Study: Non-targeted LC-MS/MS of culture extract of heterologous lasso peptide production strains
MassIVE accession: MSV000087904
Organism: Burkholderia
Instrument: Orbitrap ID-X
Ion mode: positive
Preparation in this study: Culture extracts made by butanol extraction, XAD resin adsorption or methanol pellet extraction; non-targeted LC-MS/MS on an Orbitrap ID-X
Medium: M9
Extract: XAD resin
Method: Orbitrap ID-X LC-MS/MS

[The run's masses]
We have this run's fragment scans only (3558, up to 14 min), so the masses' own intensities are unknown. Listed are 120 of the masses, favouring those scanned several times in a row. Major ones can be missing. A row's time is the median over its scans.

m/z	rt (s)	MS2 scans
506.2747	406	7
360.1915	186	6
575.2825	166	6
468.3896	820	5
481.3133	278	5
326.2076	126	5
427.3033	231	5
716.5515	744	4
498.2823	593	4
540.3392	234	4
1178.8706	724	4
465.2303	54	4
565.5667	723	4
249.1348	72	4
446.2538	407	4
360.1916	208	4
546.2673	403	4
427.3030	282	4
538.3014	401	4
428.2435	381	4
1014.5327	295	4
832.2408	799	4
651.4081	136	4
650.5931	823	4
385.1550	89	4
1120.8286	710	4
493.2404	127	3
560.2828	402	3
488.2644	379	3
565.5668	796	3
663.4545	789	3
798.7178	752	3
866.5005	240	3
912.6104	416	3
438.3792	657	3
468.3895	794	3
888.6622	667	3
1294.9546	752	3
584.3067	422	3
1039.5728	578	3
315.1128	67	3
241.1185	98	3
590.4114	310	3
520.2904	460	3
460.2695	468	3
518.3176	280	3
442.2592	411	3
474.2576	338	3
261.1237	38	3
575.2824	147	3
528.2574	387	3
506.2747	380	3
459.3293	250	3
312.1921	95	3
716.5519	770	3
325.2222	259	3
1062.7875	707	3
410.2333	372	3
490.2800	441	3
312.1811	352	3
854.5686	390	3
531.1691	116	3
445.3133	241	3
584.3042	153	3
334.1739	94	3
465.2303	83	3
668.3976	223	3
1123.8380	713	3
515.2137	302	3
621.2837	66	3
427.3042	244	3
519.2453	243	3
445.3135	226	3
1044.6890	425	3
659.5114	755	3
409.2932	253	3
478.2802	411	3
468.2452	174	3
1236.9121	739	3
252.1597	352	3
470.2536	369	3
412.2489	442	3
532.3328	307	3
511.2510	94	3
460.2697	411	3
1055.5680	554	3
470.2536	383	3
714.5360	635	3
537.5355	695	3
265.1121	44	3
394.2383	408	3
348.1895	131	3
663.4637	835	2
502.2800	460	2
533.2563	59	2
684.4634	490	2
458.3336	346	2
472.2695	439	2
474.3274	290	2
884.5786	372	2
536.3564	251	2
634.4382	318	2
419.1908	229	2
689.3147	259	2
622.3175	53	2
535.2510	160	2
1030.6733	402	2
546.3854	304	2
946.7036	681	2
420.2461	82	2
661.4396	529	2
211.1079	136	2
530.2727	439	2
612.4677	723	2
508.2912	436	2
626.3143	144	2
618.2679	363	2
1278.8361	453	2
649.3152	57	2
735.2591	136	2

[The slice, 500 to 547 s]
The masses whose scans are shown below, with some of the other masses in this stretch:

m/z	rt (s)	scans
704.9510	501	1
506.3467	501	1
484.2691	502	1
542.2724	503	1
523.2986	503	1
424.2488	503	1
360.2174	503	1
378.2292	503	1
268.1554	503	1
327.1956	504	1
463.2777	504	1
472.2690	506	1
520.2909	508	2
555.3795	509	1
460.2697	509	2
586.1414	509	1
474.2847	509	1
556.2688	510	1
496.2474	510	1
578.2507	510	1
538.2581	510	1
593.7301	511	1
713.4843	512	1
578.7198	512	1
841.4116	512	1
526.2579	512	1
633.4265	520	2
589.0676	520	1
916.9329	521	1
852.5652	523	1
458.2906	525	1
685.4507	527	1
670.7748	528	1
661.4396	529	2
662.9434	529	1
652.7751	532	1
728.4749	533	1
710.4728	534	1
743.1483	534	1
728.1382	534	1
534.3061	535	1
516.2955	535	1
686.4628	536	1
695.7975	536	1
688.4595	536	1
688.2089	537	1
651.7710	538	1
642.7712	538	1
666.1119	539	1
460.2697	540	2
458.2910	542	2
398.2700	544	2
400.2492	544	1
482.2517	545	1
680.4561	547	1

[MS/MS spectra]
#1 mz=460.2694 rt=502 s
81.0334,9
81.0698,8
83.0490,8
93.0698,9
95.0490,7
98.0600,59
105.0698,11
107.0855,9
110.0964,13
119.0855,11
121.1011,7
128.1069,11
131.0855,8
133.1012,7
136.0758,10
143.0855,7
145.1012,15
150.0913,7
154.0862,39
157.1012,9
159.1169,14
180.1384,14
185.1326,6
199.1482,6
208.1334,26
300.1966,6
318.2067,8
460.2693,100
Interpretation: Ion formula C26H38NO6+; adduct and structure open. Confidence 1.00.
Peaks: m/z 460.2693 C26H38NO6+ precursor; m/z 318.2067 C19H28NO3+; m/z 208.1334 C12H18NO2+; m/z 199.1482 C15H19+; m/z 185.1326 C14H17+; m/z 180.1384 C11H18NO+; m/z 159.1169 C12H15+; m/z 157.1012 C12H13+; m/z 154.0862 C8H12NO2+; m/z 150.0913 C9H12NO+; m/z 145.1012 C11H13+; m/z 143.0855 C11H11+; m/z 136.0758 C8H10NO+; m/z 131.0855 C10H11+; m/z 128.1069 C7H14NO+; m/z 121.1011 C9H13+; m/z 119.0855 C9H11+; m/z 110.0964 C7H12N+; m/z 107.0855 C8H11+; m/z 105.0698 C8H9+; m/z 98.0600 C5H8NO+; m/z 95.0490 C6H7O+; m/z 93.0698 C7H9+; m/z 83.0490 C5H7O+; m/z 81.0698 C6H9+; m/z 81.0334 C5H5O+

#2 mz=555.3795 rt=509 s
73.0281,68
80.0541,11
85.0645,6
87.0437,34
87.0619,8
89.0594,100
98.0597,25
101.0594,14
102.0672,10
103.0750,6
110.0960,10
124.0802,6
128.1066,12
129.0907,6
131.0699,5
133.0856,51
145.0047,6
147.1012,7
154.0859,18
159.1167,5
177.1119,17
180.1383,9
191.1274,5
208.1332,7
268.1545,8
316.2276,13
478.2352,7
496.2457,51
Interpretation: Small ions: 159.1167 C12H15+, 154.0859 C8H12NO2+, 147.1012 C7H15O3+, 131.0699 C6H11O3+, 129.0907 C7H13O2+, 128.1066 C7H14NO+, 110.0960 C7H12N+, 103.0750 C5H11O2+, 101.0594 C5H9O2+, 98.0597 C5H8NO+, 89.0594 C4H9O2+, 87.0437 C4H7O2+, 85.0645 C5H9O+, 73.0281 C3H5O2+.

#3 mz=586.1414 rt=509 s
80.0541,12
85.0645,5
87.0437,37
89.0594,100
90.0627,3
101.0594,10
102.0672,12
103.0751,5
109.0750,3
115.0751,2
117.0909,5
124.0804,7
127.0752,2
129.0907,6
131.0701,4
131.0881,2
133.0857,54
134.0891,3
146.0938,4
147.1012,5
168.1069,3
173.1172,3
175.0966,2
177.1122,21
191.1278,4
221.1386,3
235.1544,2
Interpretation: Ranked ion formulas (unconfirmed): C24H28NO16+, score 0.87. The first would be C24H24O16 as [M+NH4]+. Assuming C24H28NO16+: fragment formulas: 177.1122 C8H17O4+, 147.1012 C7H15O3+, 129.0907 C7H13O2+, 117.0909 C6H13O2+, 103.0751 C5H11O2+, 101.0594 C5H9O2+, 89.0594 C4H9O2+, 87.0437 C4H7O2+, 85.0645 C5H9O+.

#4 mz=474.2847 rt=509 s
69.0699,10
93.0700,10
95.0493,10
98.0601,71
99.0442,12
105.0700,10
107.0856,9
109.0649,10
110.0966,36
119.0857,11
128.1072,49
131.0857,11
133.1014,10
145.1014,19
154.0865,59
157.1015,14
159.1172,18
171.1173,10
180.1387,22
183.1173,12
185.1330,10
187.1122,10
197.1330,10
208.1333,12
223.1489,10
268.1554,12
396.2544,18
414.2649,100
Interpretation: Tentatively CC(=O)OC(C)C=CC(=O)NC1CC(C)C(CC=C(C)C=CC2OC(C)CC3(CO3)C2O)OC1C or a related isomer (C27H41NO7, [M+H-H2O]+). Confidence 0.51.
Peaks: m/z 414.2649 C25H36NO4+; m/z 223.1489 C17H19+; m/z 208.1333 C12H18NO2+; m/z 197.1330 C15H17+; m/z 187.1122 C13H15O+; m/z 185.1330 C14H17+; m/z 183.1173 C14H15+; m/z 180.1387 C11H18NO+; m/z 171.1173 C13H15+; m/z 159.1172 C12H15+; m/z 157.1015 C12H13+; m/z 154.0865 C8H12NO2+; m/z 145.1014 C11H13+; m/z 131.0857 C10H11+; m/z 128.1072 C7H14NO+; m/z 119.0857 C9H11+; m/z 110.0966 C7H12N+; m/z 109.0649 C7H9O+; m/z 107.0856 C8H11+; m/z 105.0700 C8H9+; m/z 99.0442 C5H7O2+; m/z 98.0601 C5H8NO+; m/z 95.0493 C6H7O+; m/z 93.0700 C7H9+; m/z 69.0699 C5H9+
Structure candidates, most likely first: CC(=O)OC(C)C=CC(=O)NC1CC(C)C(CC=C(C)C=CC2OC(C)CC3(CO3)C2O)OC1C as [M+H-H2O]+ (0.11); CC(=O)OC(C)C=CC(=O)NC1CC(C)C(CC=C(C)C=CC2CC3(CO3)CC(C)(O)O2)OC1C as [M+H-H2O]+ (0.04); CC(=O)OC(C)C=CC(=O)NC1CC(C)C(CC=C(C)C=CC2CC3(C=C(C)O2)CO3)OC1C as [M+H]+ (in silico) (0.03); other (0.82)

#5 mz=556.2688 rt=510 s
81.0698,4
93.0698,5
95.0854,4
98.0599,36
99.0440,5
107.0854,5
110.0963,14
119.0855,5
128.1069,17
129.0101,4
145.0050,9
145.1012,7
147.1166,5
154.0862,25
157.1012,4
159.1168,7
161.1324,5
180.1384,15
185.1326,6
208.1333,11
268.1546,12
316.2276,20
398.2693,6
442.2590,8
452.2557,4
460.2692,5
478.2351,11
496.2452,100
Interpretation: C28H43ClNO8+; most likely C28H42ClNO8 as [M+H]+. No structure assigned. Confidence 0.91.
Peaks: m/z 496.2452 C26H39ClNO6+; m/z 478.2351 C26H37ClNO5+; m/z 460.2692 C26H38NO6+; m/z 442.2590 C26H36NO5+; m/z 398.2693 C25H36NO3+; m/z 316.2276 C20H30NO2+; m/z 268.1546 C14H22NO4+; m/z 208.1333 C12H18NO2+; m/z 185.1326 C14H17+; m/z 180.1384 C11H18NO+; m/z 161.1324 C12H17+; m/z 159.1168 C12H15+; m/z 157.1012 C12H13+; m/z 154.0862 C8H12NO2+; m/z 147.1166 C11H15+; m/z 145.1012 C11H13+; m/z 145.0050 C6H6ClO2+; m/z 129.0101 C6H6ClO+; m/z 128.1069 C7H14NO+; m/z 119.0855 C9H11+; m/z 110.0963 C7H12N+; m/z 107.0854 C8H11+; m/z 99.0440 C5H7O2+; m/z 98.0599 C5H8NO+; m/z 93.0698 C7H9+; m/z 81.0698 C6H9+
Structure candidates for C28H42ClNO8 [M+H]+, most likely first: Spliceostatin F, CC(=O)OC(C)C=CC(=O)NC1CC(C)C(CC=C(C)C=CC2CC(O)(CCl)CC(CC(=O)O)O2)OC1C (0.18); other (0.82)

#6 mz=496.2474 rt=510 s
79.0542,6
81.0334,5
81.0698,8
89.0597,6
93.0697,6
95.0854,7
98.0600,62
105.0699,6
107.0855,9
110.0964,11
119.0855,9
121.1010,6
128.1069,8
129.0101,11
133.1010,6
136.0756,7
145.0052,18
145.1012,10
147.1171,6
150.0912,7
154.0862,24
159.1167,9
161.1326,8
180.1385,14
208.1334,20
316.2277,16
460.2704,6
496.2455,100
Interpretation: Ranked ion formulas (unconfirmed): C25H39NO7P+, score 0.47. Small ions: 161.1326 C12H17+, 159.1167 C12H15+, 154.0862 C8H12NO2+, 150.0912 C9H12NO+, 147.1171 C11H15+, 145.1012 C11H13+, 136.0756 C8H10NO+, 128.1069 C7H14NO+, 121.1010 C9H13+, 119.0855 C9H11+, 110.0964 C7H12N+, 107.0855 C8H11+, 105.0699 C8H9+, 98.0600 C5H8NO+, 95.0854 C7H11+, 93.0697 C7H9+, 89.0597 C4H9O2+, 81.0698 C6H9+, 81.0334 C5H5O+, 79.0542 C6H7+.

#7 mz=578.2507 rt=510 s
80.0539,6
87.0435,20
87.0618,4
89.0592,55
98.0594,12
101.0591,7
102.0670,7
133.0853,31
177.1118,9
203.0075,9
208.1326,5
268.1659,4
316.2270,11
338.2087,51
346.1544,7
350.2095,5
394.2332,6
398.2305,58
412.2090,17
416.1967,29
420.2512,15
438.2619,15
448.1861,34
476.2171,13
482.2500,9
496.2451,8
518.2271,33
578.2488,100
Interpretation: Comes out with scan 5, and the two masses fit one molecule, C28H42ClNO8, as [M+H]+ there and [M+Na]+ here. Tentatively Spliceostatin F, CC(=O)OC(C)C=CC(=O)NC1CC(C)C(CC=C(C)C=CC2CC(O)(CCl)CC(CC(=O)O)O2)OC1C or a related isomer (C28H42ClNO8, [M+Na]+). This scan alone may not settle the call. Confidence 0.50.
Peaks: m/z 578.2488 C28H42ClNNaO8+ precursor; m/z 518.2271 C26H38ClNNaO6+; m/z 496.2451 C26H39ClNO6+; m/z 476.2171 C24H36ClNNaO5+; m/z 448.1861 C22H32ClNNaO5+; m/z 438.2619 C25H37NNaO4+; m/z 416.1967 C22H32ClNNaO3+; m/z 346.1544 C18H26ClNNaO2+; m/z 316.2270 C20H30NO2+; m/z 208.1326 C12H18NO2+; m/z 203.0075 C6H9ClNaO4+; m/z 101.0591 C5H9O2+; m/z 98.0594 C5H8NO+; m/z 87.0435 C4H7O2+
Structure candidates for C28H42ClNO8 [M+Na]+, most likely first: Spliceostatin F, CC(=O)OC(C)C=CC(=O)NC1CC(C)C(CC=C(C)C=CC2CC(O)(CCl)CC(CC(=O)O)O2)OC1C (0.37); other (0.63)

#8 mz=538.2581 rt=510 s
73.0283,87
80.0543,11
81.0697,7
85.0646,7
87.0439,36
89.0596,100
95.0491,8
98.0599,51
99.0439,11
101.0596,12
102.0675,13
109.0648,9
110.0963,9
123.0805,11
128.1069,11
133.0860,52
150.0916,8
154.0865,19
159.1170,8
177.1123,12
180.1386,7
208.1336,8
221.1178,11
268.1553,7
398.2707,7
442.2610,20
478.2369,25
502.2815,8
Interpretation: Best ion formula, uncertain: C28H41ClNO7+. This ion alone may not settle the call. Confidence 0.64.
Peaks: m/z 221.1178 C13H17O3+; m/z 208.1336 C12H18NO2+; m/z 180.1386 C11H18NO+; m/z 159.1170 C12H15+; m/z 154.0865 C8H12NO2+; m/z 150.0916 C9H12NO+; m/z 128.1069 C7H14NO+; m/z 123.0805 C8H11O+; m/z 110.0963 C7H12N+; m/z 109.0648 C7H9O+; m/z 101.0596 C5H9O2+; m/z 99.0439 C5H7O2+; m/z 98.0599 C5H8NO+; m/z 95.0491 C6H7O+; m/z 87.0439 C4H7O2+; m/z 85.0646 C5H9O+; m/z 81.0697 C6H9+; m/z 73.0283 C3H5O2+

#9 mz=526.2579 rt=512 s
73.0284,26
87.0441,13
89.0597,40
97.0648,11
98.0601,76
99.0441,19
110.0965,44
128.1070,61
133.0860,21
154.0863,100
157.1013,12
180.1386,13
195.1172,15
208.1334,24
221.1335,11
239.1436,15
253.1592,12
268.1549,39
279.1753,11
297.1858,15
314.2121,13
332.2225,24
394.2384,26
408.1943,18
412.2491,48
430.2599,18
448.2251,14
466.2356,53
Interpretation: C27H41ClNO7+; most likely C27H40ClNO7 as [M+H]+. No structure assigned. Confidence 0.91.
Peaks: m/z 466.2356 C25H37ClNO5+; m/z 448.2251 C25H35ClNO4+; m/z 412.2491 C25H34NO4+; m/z 408.1943 C22H31ClNO4+; m/z 394.2384 C25H32NO3+; m/z 332.2225 C20H30NO3+; m/z 314.2121 C20H28NO2+; m/z 297.1858 C17H28ClNO+•; m/z 279.1753 C17H26ClN+•; m/z 268.1549 C14H22NO4+; m/z 253.1592 C18H21O+; m/z 239.1436 C17H19O+; m/z 208.1334 C12H18NO2+; m/z 195.1172 C15H15+; m/z 180.1386 C11H18NO+; m/z 157.1013 C12H13+; m/z 154.0863 C8H12NO2+; m/z 128.1070 C7H14NO+; m/z 110.0965 C7H12N+; m/z 99.0441 C5H7O2+; m/z 98.0601 C5H8NO+; m/z 97.0648 C6H9O+; m/z 87.0441 C4H7O2+; m/z 73.0284 C3H5O2+
Structure candidates for C27H42ClNO8 [M+H-H2O]+, most likely first: CC(=O)OC(C)C=CC(=O)NC1CC(C)C(CC=C(C)C=CC2OC(C)(O)CC(O)(CCl)C2O)OC1C (0.10); other (0.90)

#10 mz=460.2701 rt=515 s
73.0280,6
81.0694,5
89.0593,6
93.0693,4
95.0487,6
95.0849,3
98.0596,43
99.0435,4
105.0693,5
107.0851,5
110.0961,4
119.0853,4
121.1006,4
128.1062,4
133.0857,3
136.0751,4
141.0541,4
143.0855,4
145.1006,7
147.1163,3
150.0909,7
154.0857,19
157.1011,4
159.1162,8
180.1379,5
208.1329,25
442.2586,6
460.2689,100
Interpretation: Ion formula C26H38NO6+; adduct and structure open. Confidence 1.00.
Peaks: m/z 460.2689 C26H38NO6+ precursor; m/z 442.2586 C26H36NO5+; m/z 208.1329 C12H18NO2+; m/z 180.1379 C11H18NO+; m/z 159.1162 C12H15+; m/z 157.1011 C12H13+; m/z 154.0857 C8H12NO2+; m/z 150.0909 C9H12NO+; m/z 147.1163 C11H15+; m/z 145.1006 C11H13+; m/z 143.0855 C11H11+; m/z 141.0541 C7H9O3+; m/z 136.0751 C8H10NO+; m/z 128.1062 C7H14NO+; m/z 121.1006 C9H13+; m/z 119.0853 C9H11+; m/z 110.0961 C7H12N+; m/z 107.0851 C8H11+; m/z 105.0693 C8H9+; m/z 99.0435 C5H7O2+; m/z 98.0596 C5H8NO+; m/z 95.0849 C7H11+; m/z 95.0487 C6H7O+; m/z 93.0693 C7H9+; m/z 81.0694 C6H9+; m/z 73.0280 C3H5O2+

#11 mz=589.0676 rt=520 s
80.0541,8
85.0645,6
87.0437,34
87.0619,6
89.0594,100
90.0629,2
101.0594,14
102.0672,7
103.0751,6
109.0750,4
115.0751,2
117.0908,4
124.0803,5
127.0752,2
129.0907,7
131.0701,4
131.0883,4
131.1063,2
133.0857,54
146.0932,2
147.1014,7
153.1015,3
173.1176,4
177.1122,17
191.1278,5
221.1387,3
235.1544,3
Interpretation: Formula only (level 4): C22H20O19, [M+H]+.
Peaks: m/z 129.0907 C7H13O2+; m/z 117.0908 C6H13O2+; m/z 103.0751 C5H11O2+; m/z 101.0594 C5H9O2+; m/z 89.0594 C4H9O2+; m/z 87.0437 C4H7O2+; m/z 85.0645 C5H9O+

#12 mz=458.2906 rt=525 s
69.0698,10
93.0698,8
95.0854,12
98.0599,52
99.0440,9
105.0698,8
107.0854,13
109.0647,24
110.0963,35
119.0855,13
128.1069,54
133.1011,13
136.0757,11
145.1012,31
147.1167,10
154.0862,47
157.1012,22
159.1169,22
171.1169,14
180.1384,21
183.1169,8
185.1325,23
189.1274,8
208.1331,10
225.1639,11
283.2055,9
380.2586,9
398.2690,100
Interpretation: Ion formula C27H40NO5+; adduct and structure open. Confidence 1.00.
Peaks: m/z 398.2690 C25H36NO3+; m/z 380.2586 C25H34NO2+; m/z 283.2055 C20H27O+; m/z 225.1639 C17H21+; m/z 208.1331 C12H18NO2+; m/z 189.1274 C13H17O+; m/z 185.1325 C14H17+; m/z 183.1169 C14H15+; m/z 180.1384 C11H18NO+; m/z 171.1169 C13H15+; m/z 159.1169 C12H15+; m/z 157.1012 C12H13+; m/z 154.0862 C8H12NO2+; m/z 147.1167 C11H15+; m/z 145.1012 C11H13+; m/z 136.0757 C8H10NO+; m/z 128.1069 C7H14NO+; m/z 119.0855 C9H11+; m/z 110.0963 C7H12N+; m/z 109.0647 C7H9O+; m/z 107.0854 C8H11+; m/z 105.0698 C8H9+; m/z 99.0440 C5H7O2+; m/z 98.0599 C5H8NO+; m/z 95.0854 C7H11+; m/z 93.0698 C7H9+; m/z 69.0698 C5H9+

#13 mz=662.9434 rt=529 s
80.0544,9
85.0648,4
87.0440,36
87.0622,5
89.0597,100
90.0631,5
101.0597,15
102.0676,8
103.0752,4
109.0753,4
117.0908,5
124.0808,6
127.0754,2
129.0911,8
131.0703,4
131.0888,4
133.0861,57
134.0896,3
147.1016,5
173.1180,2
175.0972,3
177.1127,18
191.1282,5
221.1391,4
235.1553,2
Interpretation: Small ions: 147.1016 C7H15O3+, 129.0911 C7H13O2+, 101.0597 C5H9O2+, 89.0597 C4H9O2+, 87.0440 C4H7O2+.

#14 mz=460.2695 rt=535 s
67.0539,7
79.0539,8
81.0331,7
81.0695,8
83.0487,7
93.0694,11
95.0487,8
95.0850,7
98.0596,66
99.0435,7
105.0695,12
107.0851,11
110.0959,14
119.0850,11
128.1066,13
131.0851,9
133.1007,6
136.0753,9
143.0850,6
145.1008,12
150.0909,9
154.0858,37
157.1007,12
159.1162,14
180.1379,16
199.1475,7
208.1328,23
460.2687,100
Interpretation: Ion formula C26H38NO6+; adduct and structure open. Confidence 1.00.
Peaks: m/z 460.2687 C26H38NO6+ precursor; m/z 208.1328 C12H18NO2+; m/z 199.1475 C15H19+; m/z 180.1379 C11H18NO+; m/z 159.1162 C12H15+; m/z 157.1007 C12H13+; m/z 154.0858 C8H12NO2+; m/z 150.0909 C9H12NO+; m/z 145.1008 C11H13+; m/z 143.0850 C11H11+; m/z 136.0753 C8H10NO+; m/z 131.0851 C10H11+; m/z 128.1066 C7H14NO+; m/z 119.0850 C9H11+; m/z 110.0959 C7H12N+; m/z 107.0851 C8H11+; m/z 105.0695 C8H9+; m/z 99.0435 C5H7O2+; m/z 98.0596 C5H8NO+; m/z 95.0850 C7H11+; m/z 95.0487 C6H7O+; m/z 93.0694 C7H9+; m/z 83.0487 C5H7O+; m/z 81.0695 C6H9+; m/z 81.0331 C5H5O+; m/z 79.0539 C6H7+; m/z 67.0539 C5H7+

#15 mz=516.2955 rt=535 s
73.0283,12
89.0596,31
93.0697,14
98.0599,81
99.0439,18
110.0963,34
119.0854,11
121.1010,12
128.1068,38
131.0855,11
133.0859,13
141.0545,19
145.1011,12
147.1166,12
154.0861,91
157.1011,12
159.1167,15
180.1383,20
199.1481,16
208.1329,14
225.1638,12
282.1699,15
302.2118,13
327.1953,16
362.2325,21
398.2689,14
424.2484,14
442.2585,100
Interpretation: Ion formula C29H42NO7+; adduct and structure open. Confidence 0.98.
Peaks: m/z 442.2585 C26H36NO5+; m/z 424.2484 C26H34NO4+; m/z 398.2689 C25H36NO3+; m/z 362.2325 C21H32NO4+; m/z 327.1953 C21H27O3+; m/z 302.2118 C19H28NO2+; m/z 282.1699 C15H24NO4+; m/z 225.1638 C17H21+; m/z 208.1329 C12H18NO2+; m/z 199.1481 C15H19+; m/z 180.1383 C11H18NO+; m/z 159.1167 C12H15+; m/z 157.1011 C12H13+; m/z 154.0861 C8H12NO2+; m/z 147.1166 C11H15+; m/z 145.1011 C11H13+; m/z 141.0545 C7H9O3+; m/z 131.0855 C10H11+; m/z 128.1068 C7H14NO+; m/z 121.1010 C9H13+; m/z 119.0854 C9H11+; m/z 110.0963 C7H12N+; m/z 99.0439 C5H7O2+; m/z 98.0599 C5H8NO+; m/z 93.0697 C7H9+; m/z 73.0283 C3H5O2+

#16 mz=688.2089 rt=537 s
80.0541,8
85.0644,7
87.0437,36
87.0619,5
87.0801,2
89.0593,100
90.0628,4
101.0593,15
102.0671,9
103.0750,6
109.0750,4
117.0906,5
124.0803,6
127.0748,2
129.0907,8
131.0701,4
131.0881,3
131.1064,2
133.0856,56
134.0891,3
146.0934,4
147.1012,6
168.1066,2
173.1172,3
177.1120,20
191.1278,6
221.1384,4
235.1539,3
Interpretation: Formula only (level 4): ion C29H38NO18+; adduct uncertain.
Peaks: m/z 221.1384 C10H21O5+; m/z 191.1278 C9H19O4+; m/z 177.1120 C8H17O4+; m/z 147.1012 C7H15O3+; m/z 131.0701 C6H11O3+; m/z 129.0907 C7H13O2+; m/z 117.0906 C6H13O2+; m/z 103.0750 C5H11O2+; m/z 101.0593 C5H9O2+; m/z 89.0593 C4H9O2+; m/z 87.0437 C4H7O2+; m/z 85.0644 C5H9O+

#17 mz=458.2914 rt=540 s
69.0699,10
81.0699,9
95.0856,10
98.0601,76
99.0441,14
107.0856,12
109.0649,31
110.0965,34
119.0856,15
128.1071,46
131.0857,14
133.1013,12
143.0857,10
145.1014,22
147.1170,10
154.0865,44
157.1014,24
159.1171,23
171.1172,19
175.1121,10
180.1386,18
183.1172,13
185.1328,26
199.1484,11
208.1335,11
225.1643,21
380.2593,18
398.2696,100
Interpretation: Ion formula C27H40NO5+; adduct and structure open. Confidence 1.00.
Peaks: m/z 398.2696 C25H36NO3+; m/z 225.1643 C17H21+; m/z 208.1335 C12H18NO2+; m/z 199.1484 C15H19+; m/z 185.1328 C14H17+; m/z 183.1172 C14H15+; m/z 180.1386 C11H18NO+; m/z 175.1121 C12H15O+; m/z 171.1172 C13H15+; m/z 159.1171 C12H15+; m/z 157.1014 C12H13+; m/z 154.0865 C8H12NO2+; m/z 147.1170 C11H15+; m/z 145.1014 C11H13+; m/z 143.0857 C11H11+; m/z 131.0857 C10H11+; m/z 128.1071 C7H14NO+; m/z 119.0856 C9H11+; m/z 110.0965 C7H12N+; m/z 109.0649 C7H9O+; m/z 107.0856 C8H11+; m/z 99.0441 C5H7O2+; m/z 98.0601 C5H8NO+; m/z 95.0856 C7H11+; m/z 81.0699 C6H9+; m/z 69.0699 C5H9+

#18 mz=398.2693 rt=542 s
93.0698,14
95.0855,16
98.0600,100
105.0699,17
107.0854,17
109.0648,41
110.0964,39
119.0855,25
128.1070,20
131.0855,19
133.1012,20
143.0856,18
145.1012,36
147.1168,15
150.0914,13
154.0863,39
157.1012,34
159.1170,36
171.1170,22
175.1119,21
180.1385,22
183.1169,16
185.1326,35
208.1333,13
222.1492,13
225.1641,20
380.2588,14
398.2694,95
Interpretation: Best ion formula, uncertain: C25H36NO3+. Confidence 0.59.
Peaks: m/z 398.2694 C25H36NO3+ precursor; m/z 380.2588 C25H34NO2+; m/z 225.1641 C17H21+; m/z 222.1492 C13H20NO2+; m/z 208.1333 C12H18NO2+; m/z 185.1326 C14H17+; m/z 183.1169 C14H15+; m/z 180.1385 C11H18NO+; m/z 175.1119 C12H15O+; m/z 171.1170 C13H15+; m/z 159.1170 C12H15+; m/z 157.1012 C12H13+; m/z 154.0863 C8H12NO2+; m/z 150.0914 C9H12NO+; m/z 147.1168 C11H15+; m/z 145.1012 C11H13+; m/z 143.0856 C11H11+; m/z 131.0855 C10H11+; m/z 128.1070 C7H14NO+; m/z 119.0855 C9H11+; m/z 110.0964 C7H12N+; m/z 109.0648 C7H9O+; m/z 107.0854 C8H11+; m/z 105.0699 C8H9+; m/z 98.0600 C5H8NO+; m/z 95.0855 C7H11+; m/z 93.0698 C7H9+

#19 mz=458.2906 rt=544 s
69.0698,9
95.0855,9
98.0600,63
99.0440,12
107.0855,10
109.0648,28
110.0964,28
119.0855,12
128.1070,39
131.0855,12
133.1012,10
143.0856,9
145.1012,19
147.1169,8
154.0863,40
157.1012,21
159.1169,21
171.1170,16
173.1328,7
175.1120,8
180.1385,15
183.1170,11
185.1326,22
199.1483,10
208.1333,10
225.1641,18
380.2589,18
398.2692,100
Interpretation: Ion formula C27H40NO5+; adduct and structure open. Confidence 1.00.
Peaks: m/z 398.2692 C25H36NO3+; m/z 380.2589 C25H34NO2+; m/z 225.1641 C17H21+; m/z 208.1333 C12H18NO2+; m/z 199.1483 C15H19+; m/z 185.1326 C14H17+; m/z 183.1170 C14H15+; m/z 180.1385 C11H18NO+; m/z 175.1120 C12H15O+; m/z 173.1328 C13H17+; m/z 171.1170 C13H15+; m/z 159.1169 C12H15+; m/z 157.1012 C12H13+; m/z 154.0863 C8H12NO2+; m/z 147.1169 C11H15+; m/z 145.1012 C11H13+; m/z 143.0856 C11H11+; m/z 131.0855 C10H11+; m/z 128.1070 C7H14NO+; m/z 119.0855 C9H11+; m/z 110.0964 C7H12N+; m/z 109.0648 C7H9O+; m/z 107.0855 C8H11+; m/z 99.0440 C5H7O2+; m/z 98.0600 C5H8NO+; m/z 95.0855 C7H11+; m/z 69.0698 C5H9+

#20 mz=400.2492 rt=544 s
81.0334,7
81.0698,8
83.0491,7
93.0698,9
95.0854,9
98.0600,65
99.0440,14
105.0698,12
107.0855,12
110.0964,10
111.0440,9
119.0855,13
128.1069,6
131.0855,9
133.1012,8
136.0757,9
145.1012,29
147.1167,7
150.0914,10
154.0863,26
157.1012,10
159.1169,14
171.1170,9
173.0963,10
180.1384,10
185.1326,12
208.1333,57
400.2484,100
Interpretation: Ion formula C24H34NO4+; adduct and structure open. Confidence 0.95.
Peaks: m/z 400.2484 C24H34NO4+ precursor; m/z 208.1333 C12H18NO2+; m/z 185.1326 C14H17+; m/z 180.1384 C11H18NO+; m/z 173.0963 C12H13O+; m/z 171.1170 C13H15+; m/z 159.1169 C12H15+; m/z 157.1012 C12H13+; m/z 154.0863 C8H12NO2+; m/z 150.0914 C9H12NO+; m/z 147.1167 C11H15+; m/z 145.1012 C11H13+; m/z 136.0757 C8H10NO+; m/z 131.0855 C10H11+; m/z 128.1069 C7H14NO+; m/z 119.0855 C9H11+; m/z 111.0440 C6H7O2+; m/z 110.0964 C7H12N+; m/z 107.0855 C8H11+; m/z 105.0698 C8H9+; m/z 99.0440 C5H7O2+; m/z 98.0600 C5H8NO+; m/z 95.0854 C7H11+; m/z 93.0698 C7H9+; m/z 83.0491 C5H7O+; m/z 81.0698 C6H9+; m/z 81.0334 C5H5O+

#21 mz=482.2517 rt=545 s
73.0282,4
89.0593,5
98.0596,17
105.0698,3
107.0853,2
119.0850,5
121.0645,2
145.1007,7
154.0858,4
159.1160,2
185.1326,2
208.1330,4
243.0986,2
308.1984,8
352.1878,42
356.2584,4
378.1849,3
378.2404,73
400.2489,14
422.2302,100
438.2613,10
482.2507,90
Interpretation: [M+Na]+ of C26H37NO6; best candidate, uncertain: Spliceostatin E, CC(=O)OC(C)C=CC(=O)NC1CC(C)C(CC=C(C)C=CC2CC(C)=CC(=O)O2)OC1C. Confidence 0.66.
Peaks: m/z 482.2507 C26H37NNaO6+ precursor; m/z 438.2613 C25H37NNaO4+; m/z 422.2302 C24H33NNaO4+; m/z 400.2489 C24H34NO4+; m/z 378.2404 C23H33NNaO2+; m/z 356.2584 C23H34NO2+; m/z 352.1878 C20H27NNaO3+; m/z 308.1984 C19H27NNaO+; m/z 154.0858 C8H12NO2+; m/z 145.1007 C11H13+; m/z 119.0850 C9H11+; m/z 98.0596 C5H8NO+; m/z 73.0282 C3H5O2+
Structure candidates for C26H37NO6 [M+Na]+, most likely first: Spliceostatin E, CC(=O)OC(C)C=CC(=O)NC1CC(C)C(CC=C(C)C=CC2CC(C)=CC(=O)O2)OC1C (0.66); other (0.34)

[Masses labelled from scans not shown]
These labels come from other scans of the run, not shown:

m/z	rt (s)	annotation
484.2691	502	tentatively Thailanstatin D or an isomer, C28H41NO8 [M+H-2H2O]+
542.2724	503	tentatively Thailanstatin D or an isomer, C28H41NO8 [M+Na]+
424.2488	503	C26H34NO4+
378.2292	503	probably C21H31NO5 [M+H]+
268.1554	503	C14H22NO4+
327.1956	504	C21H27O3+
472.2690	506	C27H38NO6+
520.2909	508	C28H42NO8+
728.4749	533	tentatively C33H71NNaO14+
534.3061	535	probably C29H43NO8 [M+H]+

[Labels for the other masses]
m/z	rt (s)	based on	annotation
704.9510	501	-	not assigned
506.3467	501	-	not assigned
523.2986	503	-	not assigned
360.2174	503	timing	probably [M+H-H2O]+ of the molecule that gives 378.2292 (C21H31NO5)
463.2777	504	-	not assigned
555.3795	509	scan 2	not assigned
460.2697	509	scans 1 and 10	C26H38NO6+
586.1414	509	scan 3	not assigned
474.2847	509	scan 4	tentatively CC(=O)OC(C)C=CC(=O)NC1CC(C)C(CC=C(C)C=CC2OC(C)CC3(CO3)C2O)OC1C or an isomer, C27H41NO7 [M+H-H2O]+
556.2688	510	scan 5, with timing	probably [M+H]+ of the molecule that gives 578.2507 (tentatively Spliceostatin F or an isomer)
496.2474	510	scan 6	not assigned
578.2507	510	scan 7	tentatively Spliceostatin F or an isomer, C28H42ClNO8 [M+Na]+
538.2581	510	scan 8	tentatively C28H41ClNO7+
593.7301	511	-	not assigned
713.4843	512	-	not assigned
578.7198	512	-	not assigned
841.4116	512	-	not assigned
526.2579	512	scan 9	probably C27H40ClNO7 [M+H]+
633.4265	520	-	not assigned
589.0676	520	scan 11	probably C22H20O19 [M+H]+
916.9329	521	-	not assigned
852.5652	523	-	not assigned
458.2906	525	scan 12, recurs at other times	C27H40NO5+ (perhaps background, or a peak's tail)
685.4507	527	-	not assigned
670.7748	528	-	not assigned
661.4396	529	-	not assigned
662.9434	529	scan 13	not assigned
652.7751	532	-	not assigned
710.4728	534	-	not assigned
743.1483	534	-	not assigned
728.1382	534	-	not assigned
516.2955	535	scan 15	C29H42NO7+
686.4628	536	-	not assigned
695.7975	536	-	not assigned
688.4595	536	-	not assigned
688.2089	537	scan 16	C29H38NO18+
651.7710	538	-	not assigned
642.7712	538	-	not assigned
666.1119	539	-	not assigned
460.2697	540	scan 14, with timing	probably [M+H]+ of the molecule that gives 482.2517 (tentatively Spliceostatin E)
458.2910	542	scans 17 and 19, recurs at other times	C27H40NO5+ (perhaps background, or a peak's tail)
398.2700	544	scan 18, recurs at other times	tentatively C25H36NO3+ (perhaps background, or a peak's tail)
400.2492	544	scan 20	C24H34NO4+
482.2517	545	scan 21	tentatively Spliceostatin E, C26H37NO6 [M+Na]+
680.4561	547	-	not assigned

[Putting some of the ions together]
- At 503 s, 2 masses probably come from one molecule, C21H31NO5: 378.2292 [M+H]+ and 360.2174 [M+H-H2O]+.
- At 510 s, 2 masses probably come from one molecule, tentatively Spliceostatin F or an isomer (C28H42ClNO8): 578.2507 [M+Na]+ and 556.2688 [M+H]+.
- At 545 s, 2 masses probably come from one molecule, tentatively Spliceostatin E (C26H37NO6): 482.2517 [M+Na]+ and 460.2697 [M+H]+.